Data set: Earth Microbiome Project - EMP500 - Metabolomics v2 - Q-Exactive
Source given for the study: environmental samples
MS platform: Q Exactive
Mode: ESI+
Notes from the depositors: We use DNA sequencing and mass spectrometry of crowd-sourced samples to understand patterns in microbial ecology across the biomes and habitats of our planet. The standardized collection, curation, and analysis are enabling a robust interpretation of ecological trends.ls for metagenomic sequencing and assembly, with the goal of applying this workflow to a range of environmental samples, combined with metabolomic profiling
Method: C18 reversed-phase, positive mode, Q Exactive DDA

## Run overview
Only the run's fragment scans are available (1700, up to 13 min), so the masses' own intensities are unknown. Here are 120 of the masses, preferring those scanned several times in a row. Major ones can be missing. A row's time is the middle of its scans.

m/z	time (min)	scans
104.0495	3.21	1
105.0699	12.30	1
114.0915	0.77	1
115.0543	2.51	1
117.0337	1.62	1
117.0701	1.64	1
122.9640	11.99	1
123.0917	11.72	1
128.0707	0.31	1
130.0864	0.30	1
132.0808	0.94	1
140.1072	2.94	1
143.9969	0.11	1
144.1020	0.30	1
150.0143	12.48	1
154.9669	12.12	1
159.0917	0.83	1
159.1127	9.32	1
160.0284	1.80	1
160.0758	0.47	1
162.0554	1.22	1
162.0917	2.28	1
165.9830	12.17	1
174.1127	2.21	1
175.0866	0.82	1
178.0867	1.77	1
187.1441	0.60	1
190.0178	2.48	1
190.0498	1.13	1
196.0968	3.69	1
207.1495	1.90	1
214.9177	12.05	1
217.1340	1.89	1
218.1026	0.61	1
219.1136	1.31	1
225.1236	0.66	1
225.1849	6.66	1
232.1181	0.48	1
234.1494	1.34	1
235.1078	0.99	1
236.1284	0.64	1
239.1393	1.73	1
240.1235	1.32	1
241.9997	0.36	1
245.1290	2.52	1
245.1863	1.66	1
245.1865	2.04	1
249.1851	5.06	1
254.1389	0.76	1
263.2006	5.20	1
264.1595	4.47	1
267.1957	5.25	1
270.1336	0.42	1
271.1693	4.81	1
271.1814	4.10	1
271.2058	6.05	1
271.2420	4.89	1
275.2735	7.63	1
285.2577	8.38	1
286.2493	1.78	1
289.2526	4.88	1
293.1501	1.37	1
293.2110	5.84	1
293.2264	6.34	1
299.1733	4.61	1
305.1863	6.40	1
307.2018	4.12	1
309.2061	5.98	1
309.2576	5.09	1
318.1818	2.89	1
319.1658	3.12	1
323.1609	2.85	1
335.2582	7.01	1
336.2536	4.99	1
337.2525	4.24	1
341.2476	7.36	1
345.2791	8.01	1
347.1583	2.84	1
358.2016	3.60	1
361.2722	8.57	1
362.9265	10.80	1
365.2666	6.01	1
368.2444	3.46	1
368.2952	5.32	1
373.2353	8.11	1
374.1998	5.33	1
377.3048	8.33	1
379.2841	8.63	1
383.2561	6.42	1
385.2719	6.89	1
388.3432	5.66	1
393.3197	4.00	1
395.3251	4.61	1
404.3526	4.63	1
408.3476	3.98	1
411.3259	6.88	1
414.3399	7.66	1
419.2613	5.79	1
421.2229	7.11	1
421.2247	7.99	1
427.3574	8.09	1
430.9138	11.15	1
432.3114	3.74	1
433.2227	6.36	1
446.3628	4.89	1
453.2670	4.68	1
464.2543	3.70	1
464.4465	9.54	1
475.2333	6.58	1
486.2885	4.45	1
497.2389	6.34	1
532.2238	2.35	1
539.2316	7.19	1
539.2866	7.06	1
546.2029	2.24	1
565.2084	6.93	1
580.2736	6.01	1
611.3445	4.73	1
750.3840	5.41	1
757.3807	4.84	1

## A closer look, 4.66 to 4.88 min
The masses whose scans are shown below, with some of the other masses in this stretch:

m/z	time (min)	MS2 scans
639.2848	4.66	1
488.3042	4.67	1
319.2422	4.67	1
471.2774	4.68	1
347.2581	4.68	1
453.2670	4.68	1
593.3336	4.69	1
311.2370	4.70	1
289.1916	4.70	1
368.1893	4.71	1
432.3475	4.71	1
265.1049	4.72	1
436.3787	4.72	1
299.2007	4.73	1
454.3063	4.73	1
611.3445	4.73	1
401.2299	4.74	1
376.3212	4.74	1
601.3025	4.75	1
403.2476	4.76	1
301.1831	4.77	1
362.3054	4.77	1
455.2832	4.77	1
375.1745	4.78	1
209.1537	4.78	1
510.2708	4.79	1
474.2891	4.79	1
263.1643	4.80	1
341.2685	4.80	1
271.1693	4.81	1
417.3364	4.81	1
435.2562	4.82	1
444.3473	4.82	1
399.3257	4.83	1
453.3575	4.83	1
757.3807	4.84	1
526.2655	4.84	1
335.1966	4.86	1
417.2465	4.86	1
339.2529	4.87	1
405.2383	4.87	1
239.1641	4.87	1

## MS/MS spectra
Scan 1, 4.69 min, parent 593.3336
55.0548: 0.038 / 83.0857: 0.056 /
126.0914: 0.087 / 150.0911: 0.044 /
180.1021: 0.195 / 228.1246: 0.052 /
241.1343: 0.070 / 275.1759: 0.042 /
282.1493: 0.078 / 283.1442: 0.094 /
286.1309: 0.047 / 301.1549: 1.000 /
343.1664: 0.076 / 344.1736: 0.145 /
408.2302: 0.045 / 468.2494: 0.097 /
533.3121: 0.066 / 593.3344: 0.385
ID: C33H45N4O6+; most likely C33H44N4O6 as [M+H]+. No structure assigned. Class: Tetrapyrroles and derivatives.
Fragment ions:
  m/z 83.0857 C6H11+
  m/z 126.0914 C7H12NO+
  m/z 150.0911 C9H12NO+
  m/z 180.1021 C10H14NO2+
  m/z 241.1343 C15H17N2O+
  m/z 275.1759 C16H23N2O2+
  m/z 282.1493 C18H20NO2+
  m/z 283.1442 C17H19N2O2+
  m/z 301.1549 C17H21N2O3+
  m/z 343.1664 C19H23N2O4+
  m/z 344.1736 C19H24N2O4+•
  m/z 468.2494 C26H34N3O5+ (C7H11NO lost)
  m/z 533.3121 C31H41N4O4+ (C2H4O2 lost)
  m/z 593.3344 C33H45N4O6+ precursor

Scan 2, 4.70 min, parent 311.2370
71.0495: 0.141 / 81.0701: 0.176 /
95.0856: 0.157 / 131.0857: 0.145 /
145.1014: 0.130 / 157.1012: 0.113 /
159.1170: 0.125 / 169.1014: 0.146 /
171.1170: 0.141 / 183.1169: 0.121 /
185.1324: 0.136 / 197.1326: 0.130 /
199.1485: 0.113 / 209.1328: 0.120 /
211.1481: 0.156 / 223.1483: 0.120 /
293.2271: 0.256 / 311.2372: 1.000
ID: Ion formula C22H31O+; adduct and structure open.
Fragment ions:
  m/z 71.0495 C4H7O+
  m/z 81.0701 C6H9+
  m/z 95.0856 C7H11+
  m/z 131.0857 C10H11+ (C12H20O lost)
  m/z 145.1014 C11H13+ (C11H18O lost)
  m/z 157.1012 C12H13+ (C10H18O lost)
  m/z 159.1170 C12H15+ (C10H16O lost)
  m/z 169.1014 C13H13+ (C9H18O lost)
  m/z 171.1170 C13H15+ (C9H16O lost)
  m/z 183.1169 C14H15+ (C8H16O lost)
  m/z 185.1324 C14H17+ (C8H14O lost)
  m/z 197.1326 C15H17+ (C7H14O lost)
  m/z 199.1485 C15H19+ (C7H12O lost)
  m/z 209.1328 C16H17+ (C6H14O lost)
  m/z 211.1481 C16H19+ (C6H12O lost)
  m/z 223.1483 C17H19+ (C5H12O lost)
  m/z 293.2271 C22H29+ (H2O lost)
  m/z 311.2372 C22H31O+ precursor

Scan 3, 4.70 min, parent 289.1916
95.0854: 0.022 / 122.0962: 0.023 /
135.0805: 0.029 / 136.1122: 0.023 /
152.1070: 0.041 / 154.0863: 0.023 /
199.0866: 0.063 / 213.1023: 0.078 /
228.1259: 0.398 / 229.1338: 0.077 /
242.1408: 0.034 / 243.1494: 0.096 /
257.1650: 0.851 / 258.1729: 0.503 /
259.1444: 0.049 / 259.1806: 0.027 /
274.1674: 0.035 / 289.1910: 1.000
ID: Ion formula probably C17H25N2O2+.
Fragment ions:
  m/z 152.1070 C9H14NO+ (C8H11NO lost)
  m/z 228.1259 C14H16N2O+•
  m/z 229.1338 C14H17N2O+ (C3H8O lost)
  m/z 243.1494 C15H19N2O+ (C2H6O lost)
  m/z 257.1650 C16H21N2O+ (CH4O lost)
  m/z 258.1729 C16H22N2O+•
  m/z 259.1444 C15H19N2O2+ (C2H6 lost)
  m/z 289.1910 C17H25N2O2+ precursor

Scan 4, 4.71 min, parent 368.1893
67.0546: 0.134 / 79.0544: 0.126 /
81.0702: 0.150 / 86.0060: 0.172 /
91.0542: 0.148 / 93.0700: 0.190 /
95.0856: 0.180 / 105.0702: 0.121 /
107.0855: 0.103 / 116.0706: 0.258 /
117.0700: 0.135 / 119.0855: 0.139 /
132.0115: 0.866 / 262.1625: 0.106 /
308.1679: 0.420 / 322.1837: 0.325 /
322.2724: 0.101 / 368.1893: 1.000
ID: C19H30NO4S+; most likely C19H29NO4S as [M+H]+. No structure assigned.
Fragment ions:
  m/z 67.0546 C5H7+
  m/z 79.0544 C6H7+
  m/z 81.0702 C6H9+
  m/z 86.0060 C3H4NS+
  m/z 91.0542 C7H7+
  m/z 93.0700 C7H9+
  m/z 95.0856 C7H11+
  m/z 105.0702 C8H9+
  m/z 107.0855 C8H11+
  m/z 116.0706 C5H10NO2+
  m/z 117.0700 C9H9+
  m/z 119.0855 C9H11+
  m/z 132.0115 C4H6NO2S+
  m/z 262.1625 C16H24NS+ (C3H6O4 lost)
  m/z 308.1679 C17H26NO2S+ (C2H4O2 lost)
  m/z 322.1837 C18H28NO2S+ (CH2O2 lost)
  m/z 368.1893 C19H30NO4S+ precursor

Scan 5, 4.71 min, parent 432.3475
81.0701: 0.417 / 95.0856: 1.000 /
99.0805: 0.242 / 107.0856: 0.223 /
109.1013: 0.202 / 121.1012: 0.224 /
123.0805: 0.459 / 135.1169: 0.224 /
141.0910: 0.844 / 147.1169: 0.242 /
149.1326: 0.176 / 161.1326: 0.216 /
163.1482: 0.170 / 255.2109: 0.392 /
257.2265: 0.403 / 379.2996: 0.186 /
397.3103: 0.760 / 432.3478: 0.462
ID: Ion formula C27H46NO3+; adduct and structure open.
Fragment ions:
  m/z 81.0701 C6H9+
  m/z 95.0856 C7H11+
  m/z 99.0805 C6H11O+
  m/z 107.0856 C8H11+
  m/z 109.1013 C8H13+
  m/z 123.0805 C8H11O+
  m/z 135.1169 C10H15+
  m/z 141.0910 C8H13O2+
  m/z 147.1169 C11H15+
  m/z 149.1326 C11H17+
  m/z 161.1326 C12H17+
  m/z 163.1482 C12H19+
  m/z 255.2109 C19H27+ (C8H19NO3 lost)
  m/z 257.2265 C19H29+ (C8H17NO3 lost)
  m/z 379.2996 C27H39O+ (2 H2O + NH3 lost)
  m/z 397.3103 C27H41O2+ (H2O + NH3 lost)
  m/z 432.3478 C27H46NO3+ precursor

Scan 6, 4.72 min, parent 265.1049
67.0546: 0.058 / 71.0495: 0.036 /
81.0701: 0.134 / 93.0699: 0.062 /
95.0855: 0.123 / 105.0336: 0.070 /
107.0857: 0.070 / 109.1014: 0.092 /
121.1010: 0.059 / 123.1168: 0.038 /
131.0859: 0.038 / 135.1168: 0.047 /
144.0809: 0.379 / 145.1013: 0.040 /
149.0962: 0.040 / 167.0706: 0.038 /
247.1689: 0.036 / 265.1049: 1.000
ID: C12H18NaO5+; most likely C12H18O5 as [M+Na]+. No structure assigned. A better scan would help confirm this.
Fragment ions:
  m/z 67.0546 C5H7+ (C7H11NaO5 lost)
  m/z 71.0495 C4H7O+ (C8H11NaO4 lost)
  m/z 81.0701 C6H9+ (C6H9NaO5 lost)
  m/z 93.0699 C7H9+ (C5H9NaO5 lost)
  m/z 95.0855 C7H11+ (C5H7NaO5 lost)
  m/z 105.0336 C7H5O+
  m/z 107.0857 C8H11+ (C4H7NaO5 lost)
  m/z 109.1014 C8H13+ (C4H5NaO5 lost)
  m/z 123.1168 C9H15+ (C3H3NaO5 lost)
  m/z 131.0859 C10H11+
  m/z 135.1168 C10H15+ (C2H3NaO5 lost)
  m/z 145.1013 C11H13+
  m/z 149.0962 C10H13O+ (C2H5NaO4 lost)
  m/z 167.0706 C9H11O3+ (C3H7NaO2 lost)
  m/z 265.1049 C12H18NaO5+ precursor

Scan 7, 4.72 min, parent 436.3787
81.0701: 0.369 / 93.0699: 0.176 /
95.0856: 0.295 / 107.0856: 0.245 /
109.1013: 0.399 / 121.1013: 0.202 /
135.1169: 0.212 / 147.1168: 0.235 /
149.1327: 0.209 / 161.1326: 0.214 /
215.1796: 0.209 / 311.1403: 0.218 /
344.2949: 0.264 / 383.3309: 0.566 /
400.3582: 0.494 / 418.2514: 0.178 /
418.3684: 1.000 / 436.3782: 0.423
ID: Ion formula C27H50NO3+; adduct and structure open.
Fragment ions:
  m/z 81.0701 C6H9+
  m/z 93.0699 C7H9+
  m/z 95.0856 C7H11+
  m/z 107.0856 C8H11+
  m/z 109.1013 C8H13+
  m/z 135.1169 C10H15+
  m/z 147.1168 C11H15+
  m/z 149.1327 C11H17+
  m/z 161.1326 C12H17+
  m/z 215.1796 C16H23+
  m/z 383.3309 C27H43O+ (2 H2O + NH3 lost)
  m/z 400.3582 C27H46NO+ (2 H2O lost)
  m/z 418.3684 C27H48NO2+ (H2O lost)
  m/z 436.3782 C27H50NO3+ precursor

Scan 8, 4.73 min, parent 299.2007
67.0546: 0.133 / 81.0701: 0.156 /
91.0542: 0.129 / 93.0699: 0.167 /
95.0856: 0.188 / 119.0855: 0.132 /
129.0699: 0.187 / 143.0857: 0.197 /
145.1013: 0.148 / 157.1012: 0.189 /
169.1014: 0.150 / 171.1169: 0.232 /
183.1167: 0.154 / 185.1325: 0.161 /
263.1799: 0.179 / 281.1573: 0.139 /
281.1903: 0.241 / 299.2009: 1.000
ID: Ion formula C20H27O2+; adduct and structure open.
Fragment ions:
  m/z 67.0546 C5H7+
  m/z 81.0701 C6H9+
  m/z 91.0542 C7H7+
  m/z 93.0699 C7H9+
  m/z 95.0856 C7H11+
  m/z 119.0855 C9H11+ (C11H16O2 lost)
  m/z 129.0699 C10H9+ (C10H18O2 lost)
  m/z 143.0857 C11H11+ (C9H16O2 lost)
  m/z 145.1013 C11H13+ (C9H14O2 lost)
  m/z 157.1012 C12H13+ (C8H14O2 lost)
  m/z 169.1014 C13H13+ (C7H14O2 lost)
  m/z 171.1169 C13H15+ (C7H12O2 lost)
  m/z 183.1167 C14H15+ (C6H12O2 lost)
  m/z 185.1325 C14H17+ (C6H10O2 lost)
  m/z 263.1799 C20H23+ (2 H2O lost)
  m/z 281.1903 C20H25O+ (H2O lost)
  m/z 299.2009 C20H27O2+ precursor

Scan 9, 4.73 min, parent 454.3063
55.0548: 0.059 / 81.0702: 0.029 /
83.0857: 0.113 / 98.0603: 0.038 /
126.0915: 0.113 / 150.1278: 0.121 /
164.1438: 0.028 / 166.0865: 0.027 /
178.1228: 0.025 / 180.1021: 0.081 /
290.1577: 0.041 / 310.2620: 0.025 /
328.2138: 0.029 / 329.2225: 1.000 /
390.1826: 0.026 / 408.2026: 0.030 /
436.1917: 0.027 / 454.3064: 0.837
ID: Candidate ion formulas, none certain: C27H40N3O3+, score 0.50. Top candidate: [M+H]+ of C27H39N3O3. Under C27H40N3O3+: assigned product ions: 329.2225 C20H29N2O2+, 180.1021 C10H14NO2+, 150.1278 C10H16N+, 126.0915 C7H12NO+, 83.0857 C6H11+, 55.0548 C4H7+.

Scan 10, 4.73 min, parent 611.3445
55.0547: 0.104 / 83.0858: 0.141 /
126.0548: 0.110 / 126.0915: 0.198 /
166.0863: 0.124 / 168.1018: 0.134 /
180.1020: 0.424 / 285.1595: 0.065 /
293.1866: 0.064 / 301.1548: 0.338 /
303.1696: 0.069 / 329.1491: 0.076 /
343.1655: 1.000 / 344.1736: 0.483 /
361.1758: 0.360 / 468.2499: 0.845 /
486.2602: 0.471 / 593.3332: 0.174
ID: C33H47N4O7+; most likely C33H46N4O7 as [M+H]+. No structure assigned.
Fragment ions:
  m/z 55.0547 C4H7+
  m/z 83.0858 C6H11+
  m/z 126.0548 C6H8NO2+
  m/z 126.0915 C7H12NO+
  m/z 166.0863 C9H12NO2+
  m/z 168.1018 C9H14NO2+
  m/z 180.1020 C10H14NO2+
  m/z 285.1595 C17H21N2O2+
  m/z 293.1866 C16H25N2O3+
  m/z 301.1548 C17H21N2O3+
  m/z 303.1696 C17H23N2O3+
  m/z 329.1491 C18H21N2O4+
  m/z 343.1655 C19H23N2O4+
  m/z 344.1736 C19H24N2O4+•
  m/z 361.1758 C19H25N2O5+
  m/z 468.2499 C26H34N3O5+ (C7H13NO2 lost)
  m/z 486.2602 C26H36N3O6+ (C7H11NO lost)
  m/z 593.3332 C33H45N4O6+ (H2O lost)

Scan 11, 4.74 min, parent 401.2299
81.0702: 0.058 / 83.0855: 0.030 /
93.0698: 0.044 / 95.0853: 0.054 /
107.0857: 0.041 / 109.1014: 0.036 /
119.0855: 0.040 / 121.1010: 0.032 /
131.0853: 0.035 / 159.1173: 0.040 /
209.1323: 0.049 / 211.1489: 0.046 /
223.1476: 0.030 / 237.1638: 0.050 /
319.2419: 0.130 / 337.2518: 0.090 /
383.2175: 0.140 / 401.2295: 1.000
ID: C22H34NaO5+; most likely C22H34O5 as [M+Na]+. No structure assigned.
Fragment ions:
  m/z 81.0702 C6H9+
  m/z 83.0855 C6H11+
  m/z 93.0698 C7H9+
  m/z 95.0853 C7H11+
  m/z 107.0857 C8H11+
  m/z 109.1014 C8H13+
  m/z 119.0855 C9H11+
  m/z 131.0853 C10H11+
  m/z 159.1173 C12H15+
  m/z 209.1323 C16H17+
  m/z 211.1489 C16H19+
  m/z 401.2295 C22H34NaO5+ precursor

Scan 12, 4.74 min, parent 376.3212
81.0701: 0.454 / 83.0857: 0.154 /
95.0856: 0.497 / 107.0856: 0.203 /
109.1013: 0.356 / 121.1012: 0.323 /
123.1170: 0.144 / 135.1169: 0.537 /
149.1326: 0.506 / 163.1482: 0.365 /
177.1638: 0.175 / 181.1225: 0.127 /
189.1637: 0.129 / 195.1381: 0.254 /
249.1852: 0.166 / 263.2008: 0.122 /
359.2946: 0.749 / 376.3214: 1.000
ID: Ion formula C24H42NO2+; adduct and structure open.
Fragment ions:
  m/z 81.0701 C6H9+
  m/z 83.0857 C6H11+
  m/z 95.0856 C7H11+
  m/z 107.0856 C8H11+
  m/z 109.1013 C8H13+
  m/z 123.1170 C9H15+
  m/z 135.1169 C10H15+
  m/z 149.1326 C11H17+
  m/z 163.1482 C12H19+
  m/z 177.1638 C13H21+ (C11H21NO2 lost)
  m/z 181.1225 C11H17O2+ (C13H25N lost)
  m/z 189.1637 C14H21+ (C10H21NO2 lost)
  m/z 195.1381 C12H19O2+ (C12H23N lost)
  m/z 249.1852 C16H25O2+ (C8H17N lost)
  m/z 263.2008 C17H27O2+ (C7H15N lost)
  m/z 359.2946 C24H39O2+ (NH3 lost)
  m/z 376.3214 C24H42NO2+ precursor

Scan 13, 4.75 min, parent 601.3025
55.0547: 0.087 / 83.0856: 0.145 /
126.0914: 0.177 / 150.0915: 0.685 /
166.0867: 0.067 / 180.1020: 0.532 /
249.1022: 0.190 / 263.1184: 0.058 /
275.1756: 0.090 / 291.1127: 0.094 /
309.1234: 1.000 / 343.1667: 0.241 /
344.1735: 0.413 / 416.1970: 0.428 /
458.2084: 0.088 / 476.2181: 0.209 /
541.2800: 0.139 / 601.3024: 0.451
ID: C34H41N4O6+; most likely C34H40N4O6 as [M+H]+. No structure assigned.
Fragment ions:
  m/z 55.0547 C4H7+
  m/z 83.0856 C6H11+
  m/z 126.0914 C7H12NO+
  m/z 150.0915 C9H12NO+
  m/z 166.0867 C9H12NO2+
  m/z 180.1020 C10H14NO2+
  m/z 249.1022 C16H13N2O+
  m/z 263.1184 C17H15N2O+
  m/z 275.1756 C16H23N2O2+
  m/z 291.1127 C18H15N2O2+
  m/z 309.1234 C18H17N2O3+
  m/z 344.1735 C19H24N2O4+•
  m/z 416.1970 C25H26N3O3+ (C9H15NO3 lost)
  m/z 458.2084 C27H28N3O4+ (C7H13NO2 lost)
  m/z 476.2181 C27H30N3O5+ (C7H11NO lost)
  m/z 541.2800 C32H37N4O4+ (C2H4O2 lost)
  m/z 601.3024 C34H41N4O6+ precursor

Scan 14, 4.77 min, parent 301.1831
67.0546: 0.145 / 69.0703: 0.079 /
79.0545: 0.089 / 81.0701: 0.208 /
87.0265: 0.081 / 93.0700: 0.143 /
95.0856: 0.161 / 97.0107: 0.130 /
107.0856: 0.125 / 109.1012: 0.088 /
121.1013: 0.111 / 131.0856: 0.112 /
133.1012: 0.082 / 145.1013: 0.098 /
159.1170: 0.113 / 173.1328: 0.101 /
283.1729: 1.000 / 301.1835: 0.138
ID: Precursor ion composition C16H29O3S+; no structure assigned.
Fragment ions:
  m/z 67.0546 C5H7+
  m/z 69.0703 C5H9+
  m/z 79.0545 C6H7+
  m/z 81.0701 C6H9+
  m/z 87.0265 C4H7S+
  m/z 93.0700 C7H9+
  m/z 95.0856 C7H11+
  m/z 97.0107 C5H5S+
  m/z 107.0856 C8H11+ (C8H18O3S lost)
  m/z 109.1012 C8H13+ (C8H16O3S lost)
  m/z 131.0856 C10H11+
  m/z 133.1012 C10H13+
  m/z 145.1013 C11H13+
  m/z 159.1170 C12H15+
  m/z 173.1328 C13H17+
  m/z 283.1729 C16H27O2S+ (H2O lost)
  m/z 301.1835 C16H29O3S+ precursor

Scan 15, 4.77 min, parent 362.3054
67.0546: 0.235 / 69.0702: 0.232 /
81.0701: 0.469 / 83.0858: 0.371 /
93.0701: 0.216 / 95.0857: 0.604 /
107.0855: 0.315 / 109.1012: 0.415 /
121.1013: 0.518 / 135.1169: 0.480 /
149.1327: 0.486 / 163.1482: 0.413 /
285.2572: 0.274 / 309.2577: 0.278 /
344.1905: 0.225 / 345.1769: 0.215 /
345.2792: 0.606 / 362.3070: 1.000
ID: Ion formula C23H40NO2+; adduct and structure open.
Fragment ions:
  m/z 67.0546 C5H7+
  m/z 69.0702 C5H9+
  m/z 81.0701 C6H9+
  m/z 83.0858 C6H11+
  m/z 93.0701 C7H9+
  m/z 95.0857 C7H11+
  m/z 107.0855 C8H11+
  m/z 109.1012 C8H13+
  m/z 135.1169 C10H15+
  m/z 149.1327 C11H17+
  m/z 163.1482 C12H19+ (C11H21NO2 lost)
  m/z 285.2572 C21H33+ (C2H7NO2 lost)
  m/z 309.2577 C23H33+ (2 H2O + NH3 lost)
  m/z 345.2792 C23H37O2+ (NH3 lost)
  m/z 362.3070 C23H40NO2+ precursor

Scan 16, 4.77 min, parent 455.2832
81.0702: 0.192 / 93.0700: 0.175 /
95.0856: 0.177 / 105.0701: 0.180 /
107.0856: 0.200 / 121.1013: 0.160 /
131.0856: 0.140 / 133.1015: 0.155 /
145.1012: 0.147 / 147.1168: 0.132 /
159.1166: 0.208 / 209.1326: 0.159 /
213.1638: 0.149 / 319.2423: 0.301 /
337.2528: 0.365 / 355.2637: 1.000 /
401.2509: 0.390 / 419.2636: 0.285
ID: C25H43O5S+; most likely C25H42O5S as [M+H]+. No structure assigned.
Chance of each structure for C25H42O5S [M+H]+:
  CC(CCC(=O)OCS)C1CCC2C3C(O)CC4CC(O)CCC4(C)C3CC(O)C12C (in silico) (0.09)
  CC(CCC(=O)O)C1CCC2C3C(CCC12C)C1(C)CCC(O)CC1CC3S(C)(=O)=O (0.03)
  other (0.88)
Fragment ions:
  m/z 81.0702 C6H9+
  m/z 93.0700 C7H9+
  m/z 95.0856 C7H11+
  m/z 105.0701 C8H9+
  m/z 107.0856 C8H11+
  m/z 131.0856 C10H11+
  m/z 133.1015 C10H13+
  m/z 145.1012 C11H13+
  m/z 147.1168 C11H15+
  m/z 159.1166 C12H15+
  m/z 209.1326 C16H17+
  m/z 213.1638 C16H21+
  m/z 319.2423 C24H31+
  m/z 337.2528 C24H33O+
  m/z 355.2637 C24H35O2+
  m/z 401.2509 C25H37O2S+ (3 H2O lost)

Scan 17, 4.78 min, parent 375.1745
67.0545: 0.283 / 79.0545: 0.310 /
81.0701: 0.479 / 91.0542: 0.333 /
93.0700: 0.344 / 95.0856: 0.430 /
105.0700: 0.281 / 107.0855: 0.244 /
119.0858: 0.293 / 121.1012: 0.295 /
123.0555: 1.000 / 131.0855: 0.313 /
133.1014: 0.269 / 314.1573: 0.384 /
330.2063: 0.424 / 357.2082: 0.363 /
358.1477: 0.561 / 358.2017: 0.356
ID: Precursor loses NH3 to 358.1477. Fragments with one fitting formula: 133.1014 C10H13+, 131.0855 C10H11+, 123.0555 C6H7N2O+, 119.0858 C9H11+, 107.0855 C8H11+, 105.0700 C8H9+, 95.0856 C7H11+, 93.0700 C7H9+, 91.0542 C7H7+, 81.0701 C6H9+, 79.0545 C6H7+, 67.0545 C5H7+. Often a marker: 91.0542 (benzyl or tropylium); isomers are possible. Candidate ion formulas, none certain: C20H27N2O3S+, score 0.44.

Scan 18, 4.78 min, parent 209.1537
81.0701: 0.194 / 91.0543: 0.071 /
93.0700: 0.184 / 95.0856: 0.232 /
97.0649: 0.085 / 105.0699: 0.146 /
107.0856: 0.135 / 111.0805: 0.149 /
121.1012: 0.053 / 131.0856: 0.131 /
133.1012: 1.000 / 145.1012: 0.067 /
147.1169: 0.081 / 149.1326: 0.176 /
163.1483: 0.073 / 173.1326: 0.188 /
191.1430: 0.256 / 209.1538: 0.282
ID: Ion formula C13H21O2+; adduct and structure open.
Fragment ions:
  m/z 81.0701 C6H9+ (C7H12O2 lost)
  m/z 91.0543 C7H7+ (C6H14O2 lost)
  m/z 93.0700 C7H9+ (C6H12O2 lost)
  m/z 95.0856 C7H11+ (C6H10O2 lost)
  m/z 97.0649 C6H9O+ (C7H12O lost)
  m/z 105.0699 C8H9+ (C5H12O2 lost)
  m/z 107.0856 C8H11+ (C5H10O2 lost)
  m/z 111.0805 C7H11O+ (C6H10O lost)
  m/z 131.0856 C10H11+
  m/z 133.1012 C10H13+ (C3H8O2 lost)
  m/z 145.1012 C11H13+
  m/z 147.1169 C11H15+ (C2H6O2 lost)
  m/z 149.1326 C11H17+ (C2H4O2 lost)
  m/z 163.1483 C12H19+ (CH2O2 lost)
  m/z 173.1326 C13H17+ (2 H2O lost)
  m/z 191.1430 C13H19O+ (H2O lost)
  m/z 209.1538 C13H21O2+ precursor

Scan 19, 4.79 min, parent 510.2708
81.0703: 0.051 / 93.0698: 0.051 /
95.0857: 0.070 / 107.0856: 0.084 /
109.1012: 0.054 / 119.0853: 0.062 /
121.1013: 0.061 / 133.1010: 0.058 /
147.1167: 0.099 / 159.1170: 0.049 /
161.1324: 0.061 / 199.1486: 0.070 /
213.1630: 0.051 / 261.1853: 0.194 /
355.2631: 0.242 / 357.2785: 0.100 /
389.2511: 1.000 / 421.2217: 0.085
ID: Ion formula probably C27H44NO4S2+.
Chance of each structure for C27H43NO4S2 [M+H]+:
  CCCCCCCCCCCCC=CC=CC=CC=CC=CC=CS(=O)(=O)NC(CS)C(=O)O (0.14)
  other (0.86)
Fragment ions:
  m/z 81.0703 C6H9+
  m/z 93.0698 C7H9+
  m/z 95.0857 C7H11+
  m/z 107.0856 C8H11+
  m/z 109.1012 C8H13+
  m/z 119.0853 C9H11+
  m/z 133.1010 C10H13+
  m/z 147.1167 C11H15+
  m/z 159.1170 C12H15+
  m/z 161.1324 C12H17+
  m/z 199.1486 C15H19+
  m/z 213.1630 C16H21+
  m/z 261.1853 C17H25O2+
  m/z 355.2631 C24H35O2+ (C3H9NO2S2 lost)
  m/z 357.2785 C24H37O2+ (C3H7NO2S2 lost)
  m/z 389.2511 C24H37O2S+ (C3H7NO2S lost)

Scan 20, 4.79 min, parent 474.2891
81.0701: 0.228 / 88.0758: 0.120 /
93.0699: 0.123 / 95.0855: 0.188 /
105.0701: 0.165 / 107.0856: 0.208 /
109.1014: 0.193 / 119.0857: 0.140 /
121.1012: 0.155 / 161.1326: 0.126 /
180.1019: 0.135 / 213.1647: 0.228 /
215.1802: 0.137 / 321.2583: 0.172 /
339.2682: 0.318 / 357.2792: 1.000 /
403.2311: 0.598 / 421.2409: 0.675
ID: Fragments with one fitting formula: 161.1326 C12H17+, 119.0857 C9H11+, 109.1014 C8H13+, 107.0856 C8H11+, 105.0701 C8H9+, 95.0855 C7H11+, 93.0699 C7H9+, 88.0758 C4H10NO+, 81.0701 C6H9+.

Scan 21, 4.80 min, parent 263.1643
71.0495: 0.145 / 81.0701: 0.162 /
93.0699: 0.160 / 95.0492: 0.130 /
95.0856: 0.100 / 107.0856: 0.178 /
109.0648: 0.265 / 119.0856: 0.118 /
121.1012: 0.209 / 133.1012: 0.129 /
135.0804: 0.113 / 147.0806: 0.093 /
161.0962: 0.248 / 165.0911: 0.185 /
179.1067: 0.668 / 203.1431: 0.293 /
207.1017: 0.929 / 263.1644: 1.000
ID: Ion formula C16H23O3+; adduct and structure open.
Fragment ions:
  m/z 71.0495 C4H7O+ (C12H16O2 lost)
  m/z 81.0701 C6H9+ (C10H14O3 lost)
  m/z 93.0699 C7H9+ (C9H14O3 lost)
  m/z 95.0492 C6H7O+ (C10H16O2 lost)
  m/z 95.0856 C7H11+ (C9H12O3 lost)
  m/z 107.0856 C8H11+ (C8H12O3 lost)
  m/z 109.0648 C7H9O+ (C9H14O2 lost)
  m/z 119.0856 C9H11+ (C7H12O3 lost)
  m/z 133.1012 C10H13+ (C6H10O3 lost)
  m/z 135.0804 C9H11O+ (C7H12O2 lost)
  m/z 147.0806 C10H11O+ (C6H12O2 lost)
  m/z 161.0962 C11H13O+ (C5H10O2 lost)
  m/z 165.0911 C10H13O2+ (C6H10O lost)
  m/z 179.1067 C11H15O2+ (C5H8O lost)
  m/z 203.1431 C14H19O+ (C2H4O2 lost)
  m/z 207.1017 C12H15O3+ (C4H8 lost)
  m/z 263.1644 C16H23O3+ precursor

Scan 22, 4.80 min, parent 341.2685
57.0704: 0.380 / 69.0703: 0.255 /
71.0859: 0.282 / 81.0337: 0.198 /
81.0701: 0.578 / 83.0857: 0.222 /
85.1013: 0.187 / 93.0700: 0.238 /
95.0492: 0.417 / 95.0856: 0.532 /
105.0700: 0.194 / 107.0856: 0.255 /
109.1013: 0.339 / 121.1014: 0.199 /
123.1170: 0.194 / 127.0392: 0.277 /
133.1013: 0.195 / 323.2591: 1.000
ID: C20H37O4+; most likely C20H36O4 as [M+H]+. No structure assigned.
Fragment ions:
  m/z 57.0704 C4H9+
  m/z 69.0703 C5H9+
  m/z 71.0859 C5H11+
  m/z 81.0337 C5H5O+
  m/z 81.0701 C6H9+
  m/z 83.0857 C6H11+
  m/z 85.1013 C6H13+
  m/z 93.0700 C7H9+
  m/z 95.0492 C6H7O+
  m/z 95.0856 C7H11+
  m/z 105.0700 C8H9+
  m/z 107.0856 C8H11+
  m/z 109.1013 C8H13+
  m/z 123.1170 C9H15+
  m/z 127.0392 C6H7O3+
  m/z 133.1013 C10H13+
  m/z 323.2591 C20H35O3+ (H2O lost)

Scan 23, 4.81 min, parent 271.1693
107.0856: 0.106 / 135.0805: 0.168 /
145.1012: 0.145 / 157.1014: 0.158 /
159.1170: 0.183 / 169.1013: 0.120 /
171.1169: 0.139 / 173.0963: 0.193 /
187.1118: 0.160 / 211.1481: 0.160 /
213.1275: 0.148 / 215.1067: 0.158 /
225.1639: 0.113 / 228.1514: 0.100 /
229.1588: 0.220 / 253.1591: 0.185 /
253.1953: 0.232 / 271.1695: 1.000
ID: Ion formula C18H23O2+; adduct and structure open.
Fragment ions:
  m/z 107.0856 C8H11+ (C10H12O2 lost)
  m/z 135.0805 C9H11O+ (C9H12O lost)
  m/z 145.1012 C11H13+ (C7H10O2 lost)
  m/z 157.1014 C12H13+ (C6H10O2 lost)
  m/z 159.1170 C12H15+ (C6H8O2 lost)
  m/z 169.1013 C13H13+ (C5H10O2 lost)
  m/z 171.1169 C13H15+ (C5H8O2 lost)
  m/z 173.0963 C12H13O+ (C6H10O lost)
  m/z 187.1118 C13H15O+ (C5H8O lost)
  m/z 211.1481 C16H19+ (C2H4O2 lost)
  m/z 213.1275 C15H17O+ (C3H6O lost)
  m/z 215.1067 C14H15O2+ (C4H8 lost)
  m/z 225.1639 C17H21+ (CH2O2 lost)
  m/z 228.1514 C16H20O+•
  m/z 229.1588 C16H21O+ (C2H2O lost)
  m/z 253.1591 C18H21O+ (H2O lost)
  m/z 271.1695 C18H23O2+ precursor

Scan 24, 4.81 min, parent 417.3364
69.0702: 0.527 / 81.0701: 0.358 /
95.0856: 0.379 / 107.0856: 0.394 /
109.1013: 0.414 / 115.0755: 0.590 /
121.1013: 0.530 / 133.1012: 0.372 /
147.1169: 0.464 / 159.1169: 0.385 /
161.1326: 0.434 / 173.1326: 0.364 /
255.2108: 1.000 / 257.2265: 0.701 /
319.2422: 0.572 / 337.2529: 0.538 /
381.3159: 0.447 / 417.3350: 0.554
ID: Ion formula C27H45O3+; adduct and structure open.
Fragment ions:
  m/z 69.0702 C5H9+
  m/z 81.0701 C6H9+
  m/z 95.0856 C7H11+
  m/z 107.0856 C8H11+
  m/z 109.1013 C8H13+
  m/z 115.0755 C6H11O2+
  m/z 133.1012 C10H13+
  m/z 147.1169 C11H15+
  m/z 159.1169 C12H15+
  m/z 161.1326 C12H17+
  m/z 173.1326 C13H17+
  m/z 255.2108 C19H27+ (C8H18O3 lost)
  m/z 257.2265 C19H29+ (C8H16O3 lost)
  m/z 319.2422 C24H31+
  m/z 337.2529 C24H33O+
  m/z 381.3159 C27H41O+ (2 H2O lost)
  m/z 417.3350 C27H45O3+ precursor

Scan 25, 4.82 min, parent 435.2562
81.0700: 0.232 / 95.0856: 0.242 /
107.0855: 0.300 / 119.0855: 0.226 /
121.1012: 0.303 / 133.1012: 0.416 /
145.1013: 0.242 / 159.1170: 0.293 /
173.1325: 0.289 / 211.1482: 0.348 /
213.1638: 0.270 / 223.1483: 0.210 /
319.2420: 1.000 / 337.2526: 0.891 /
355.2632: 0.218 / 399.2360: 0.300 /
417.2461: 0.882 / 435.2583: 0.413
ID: Ion formula probably C25H39O4S+.
Fragment ions:
  m/z 81.0700 C6H9+
  m/z 95.0856 C7H11+
  m/z 107.0855 C8H11+
  m/z 119.0855 C9H11+
  m/z 133.1012 C10H13+
  m/z 145.1013 C11H13+
  m/z 159.1170 C12H15+
  m/z 173.1325 C13H17+
  m/z 211.1482 C16H19+
  m/z 213.1638 C16H21+
  m/z 223.1483 C17H19+
  m/z 319.2420 C24H31+
  m/z 337.2526 C24H33O+
  m/z 355.2632 C24H35O2+ (CH4O2S lost)
  m/z 399.2360 C25H35O2S+ (2 H2O lost)
  m/z 417.2461 C25H37O3S+ (H2O lost)
  m/z 435.2583 C25H39O4S+ precursor

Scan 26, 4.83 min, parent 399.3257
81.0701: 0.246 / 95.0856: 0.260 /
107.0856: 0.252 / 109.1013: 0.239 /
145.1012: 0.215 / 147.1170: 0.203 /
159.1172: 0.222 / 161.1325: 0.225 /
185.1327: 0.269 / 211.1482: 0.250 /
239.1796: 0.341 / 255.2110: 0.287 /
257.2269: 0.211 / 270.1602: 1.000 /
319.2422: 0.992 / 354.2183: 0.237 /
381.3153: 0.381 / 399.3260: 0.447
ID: Ion formula C27H43O2+; adduct and structure open.
Fragment ions:
  m/z 81.0701 C6H9+
  m/z 95.0856 C7H11+
  m/z 107.0856 C8H11+
  m/z 109.1013 C8H13+
  m/z 145.1012 C11H13+
  m/z 147.1170 C11H15+
  m/z 159.1172 C12H15+
  m/z 161.1325 C12H17+
  m/z 185.1327 C14H17+
  m/z 211.1482 C16H19+ (C11H24O2 lost)
  m/z 239.1796 C18H23+ (C9H20O2 lost)
  m/z 255.2110 C19H27+ (C8H16O2 lost)
  m/z 257.2269 C19H29+ (C8H14O2 lost)
  m/z 319.2422 C24H31+
  m/z 381.3153 C27H41O+ (H2O lost)
  m/z 399.3260 C27H43O2+ precursor

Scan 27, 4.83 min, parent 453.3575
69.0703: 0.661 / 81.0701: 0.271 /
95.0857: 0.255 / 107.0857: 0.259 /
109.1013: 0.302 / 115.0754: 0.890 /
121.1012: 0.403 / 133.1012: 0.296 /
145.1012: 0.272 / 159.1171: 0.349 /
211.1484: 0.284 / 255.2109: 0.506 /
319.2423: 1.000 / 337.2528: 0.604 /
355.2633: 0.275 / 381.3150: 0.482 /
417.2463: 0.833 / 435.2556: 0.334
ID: C27H49O5+; most likely C27H48O5 as [M+H]+. No structure assigned.
Fragment ions:
  m/z 69.0703 C5H9+
  m/z 81.0701 C6H9+
  m/z 95.0857 C7H11+
  m/z 107.0857 C8H11+
  m/z 109.1013 C8H13+
  m/z 115.0754 C6H11O2+
  m/z 133.1012 C10H13+
  m/z 145.1012 C11H13+
  m/z 159.1171 C12H15+
  m/z 211.1484 C16H19+
  m/z 337.2528 C24H33O+
  m/z 355.2633 C24H35O2+
  m/z 381.3150 C27H41O+

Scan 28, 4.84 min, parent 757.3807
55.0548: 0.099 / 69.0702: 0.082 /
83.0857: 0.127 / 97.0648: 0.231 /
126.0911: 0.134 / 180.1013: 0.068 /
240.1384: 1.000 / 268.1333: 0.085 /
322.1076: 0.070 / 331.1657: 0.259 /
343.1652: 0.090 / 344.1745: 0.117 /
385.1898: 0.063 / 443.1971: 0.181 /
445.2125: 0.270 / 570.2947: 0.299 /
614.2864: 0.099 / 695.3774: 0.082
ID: Ion formula probably C42H53N4O9+.
Fragment ions:
  m/z 55.0548 C4H7+
  m/z 69.0702 C5H9+
  m/z 83.0857 C6H11+
  m/z 97.0648 C6H9O+
  m/z 126.0911 C7H12NO+
  m/z 180.1013 C10H14NO2+
  m/z 240.1384 C16H18NO+
  m/z 268.1333 C17H18NO2+
  m/z 322.1076 C19H16NO4+
  m/z 331.1657 C18H23N2O4+
  m/z 343.1652 C19H23N2O4+
  m/z 443.1971 C27H27N2O4+
  m/z 445.2125 C27H29N2O4+
  m/z 570.2947 C34H40N3O5+ (C8H13NO4 lost)
  m/z 614.2864 C35H40N3O7+ (C7H13NO2 lost)

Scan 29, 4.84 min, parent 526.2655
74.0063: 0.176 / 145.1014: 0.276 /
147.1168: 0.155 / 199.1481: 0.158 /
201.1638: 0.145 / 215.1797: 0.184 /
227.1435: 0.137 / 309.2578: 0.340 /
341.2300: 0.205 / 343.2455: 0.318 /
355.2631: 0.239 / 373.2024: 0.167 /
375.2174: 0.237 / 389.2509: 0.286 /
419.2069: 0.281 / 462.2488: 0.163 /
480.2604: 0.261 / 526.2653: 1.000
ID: Precursor loses CH2O2 to 480.2604, CH2O2 + H2O to 462.2488. Fragments with one fitting formula: 147.1168 C11H15+, 145.1014 C11H13+. Candidate ion formulas, none certain: C27H44NO5S2+, score 0.39.

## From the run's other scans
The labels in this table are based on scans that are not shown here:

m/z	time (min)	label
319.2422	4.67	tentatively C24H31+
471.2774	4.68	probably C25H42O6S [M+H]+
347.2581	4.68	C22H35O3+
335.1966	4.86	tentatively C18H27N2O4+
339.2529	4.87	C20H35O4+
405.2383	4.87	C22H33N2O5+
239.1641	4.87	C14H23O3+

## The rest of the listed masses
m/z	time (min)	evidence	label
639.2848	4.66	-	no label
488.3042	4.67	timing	probably [M+NH4]+ of the molecule that gives 471.2774 (C25H42O6S)
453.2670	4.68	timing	probably [M+H-H2O]+ of the molecule that gives 471.2774 (C25H42O6S)
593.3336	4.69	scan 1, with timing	probably [M+H-H2O]+ of the molecule that gives 611.3445 (C33H46N4O7)
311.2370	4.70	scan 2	C22H31O+
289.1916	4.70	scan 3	tentatively C17H25N2O2+
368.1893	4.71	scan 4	probably C19H29NO4S [M+H]+
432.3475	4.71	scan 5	C27H46NO3+
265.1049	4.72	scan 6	probably C12H18O5 [M+Na]+
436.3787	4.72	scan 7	C27H50NO3+
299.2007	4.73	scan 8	C20H27O2+
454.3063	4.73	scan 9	no label
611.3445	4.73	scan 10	probably C33H46N4O7 [M+H]+
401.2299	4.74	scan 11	probably C22H34O5 [M+Na]+
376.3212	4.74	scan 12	C24H42NO2+
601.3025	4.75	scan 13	probably C34H40N4O6 [M+H]+
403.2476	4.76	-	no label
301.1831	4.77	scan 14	C16H29O3S+
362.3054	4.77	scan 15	C23H40NO2+
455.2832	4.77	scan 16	probably C25H42O5S [M+H]+
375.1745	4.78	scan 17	no label
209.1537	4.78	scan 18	C13H21O2+
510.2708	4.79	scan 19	tentatively C27H44NO4S2+
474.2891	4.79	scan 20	no label
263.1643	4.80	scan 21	C16H23O3+
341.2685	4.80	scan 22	probably C20H36O4 [M+H]+
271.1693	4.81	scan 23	C18H23O2+
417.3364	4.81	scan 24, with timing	probably [M+H-2H2O]+ of the molecule that gives 453.3575 (C27H48O5)
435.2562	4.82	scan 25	tentatively C25H39O4S+
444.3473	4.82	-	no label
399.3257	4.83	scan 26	C27H43O2+
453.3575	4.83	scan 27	probably C27H48O5 [M+H]+
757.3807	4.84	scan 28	tentatively C42H53N4O9+
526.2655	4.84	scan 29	no label
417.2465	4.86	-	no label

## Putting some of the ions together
- At 4.68 min, 3 masses probably come from one molecule, C25H42O6S: 471.2774 [M+H]+, 488.3042 [M+NH4]+ and 453.2670 [M+H-H2O]+.
- At 4.73 min, 2 masses probably come from one molecule, C33H46N4O7: 611.3445 [M+H]+ and 593.3336 [M+H-H2O]+.
- At 4.83 min, 2 masses probably come from one molecule, C27H48O5: 453.3575 [M+H]+ and 417.3364 [M+H-2H2O]+.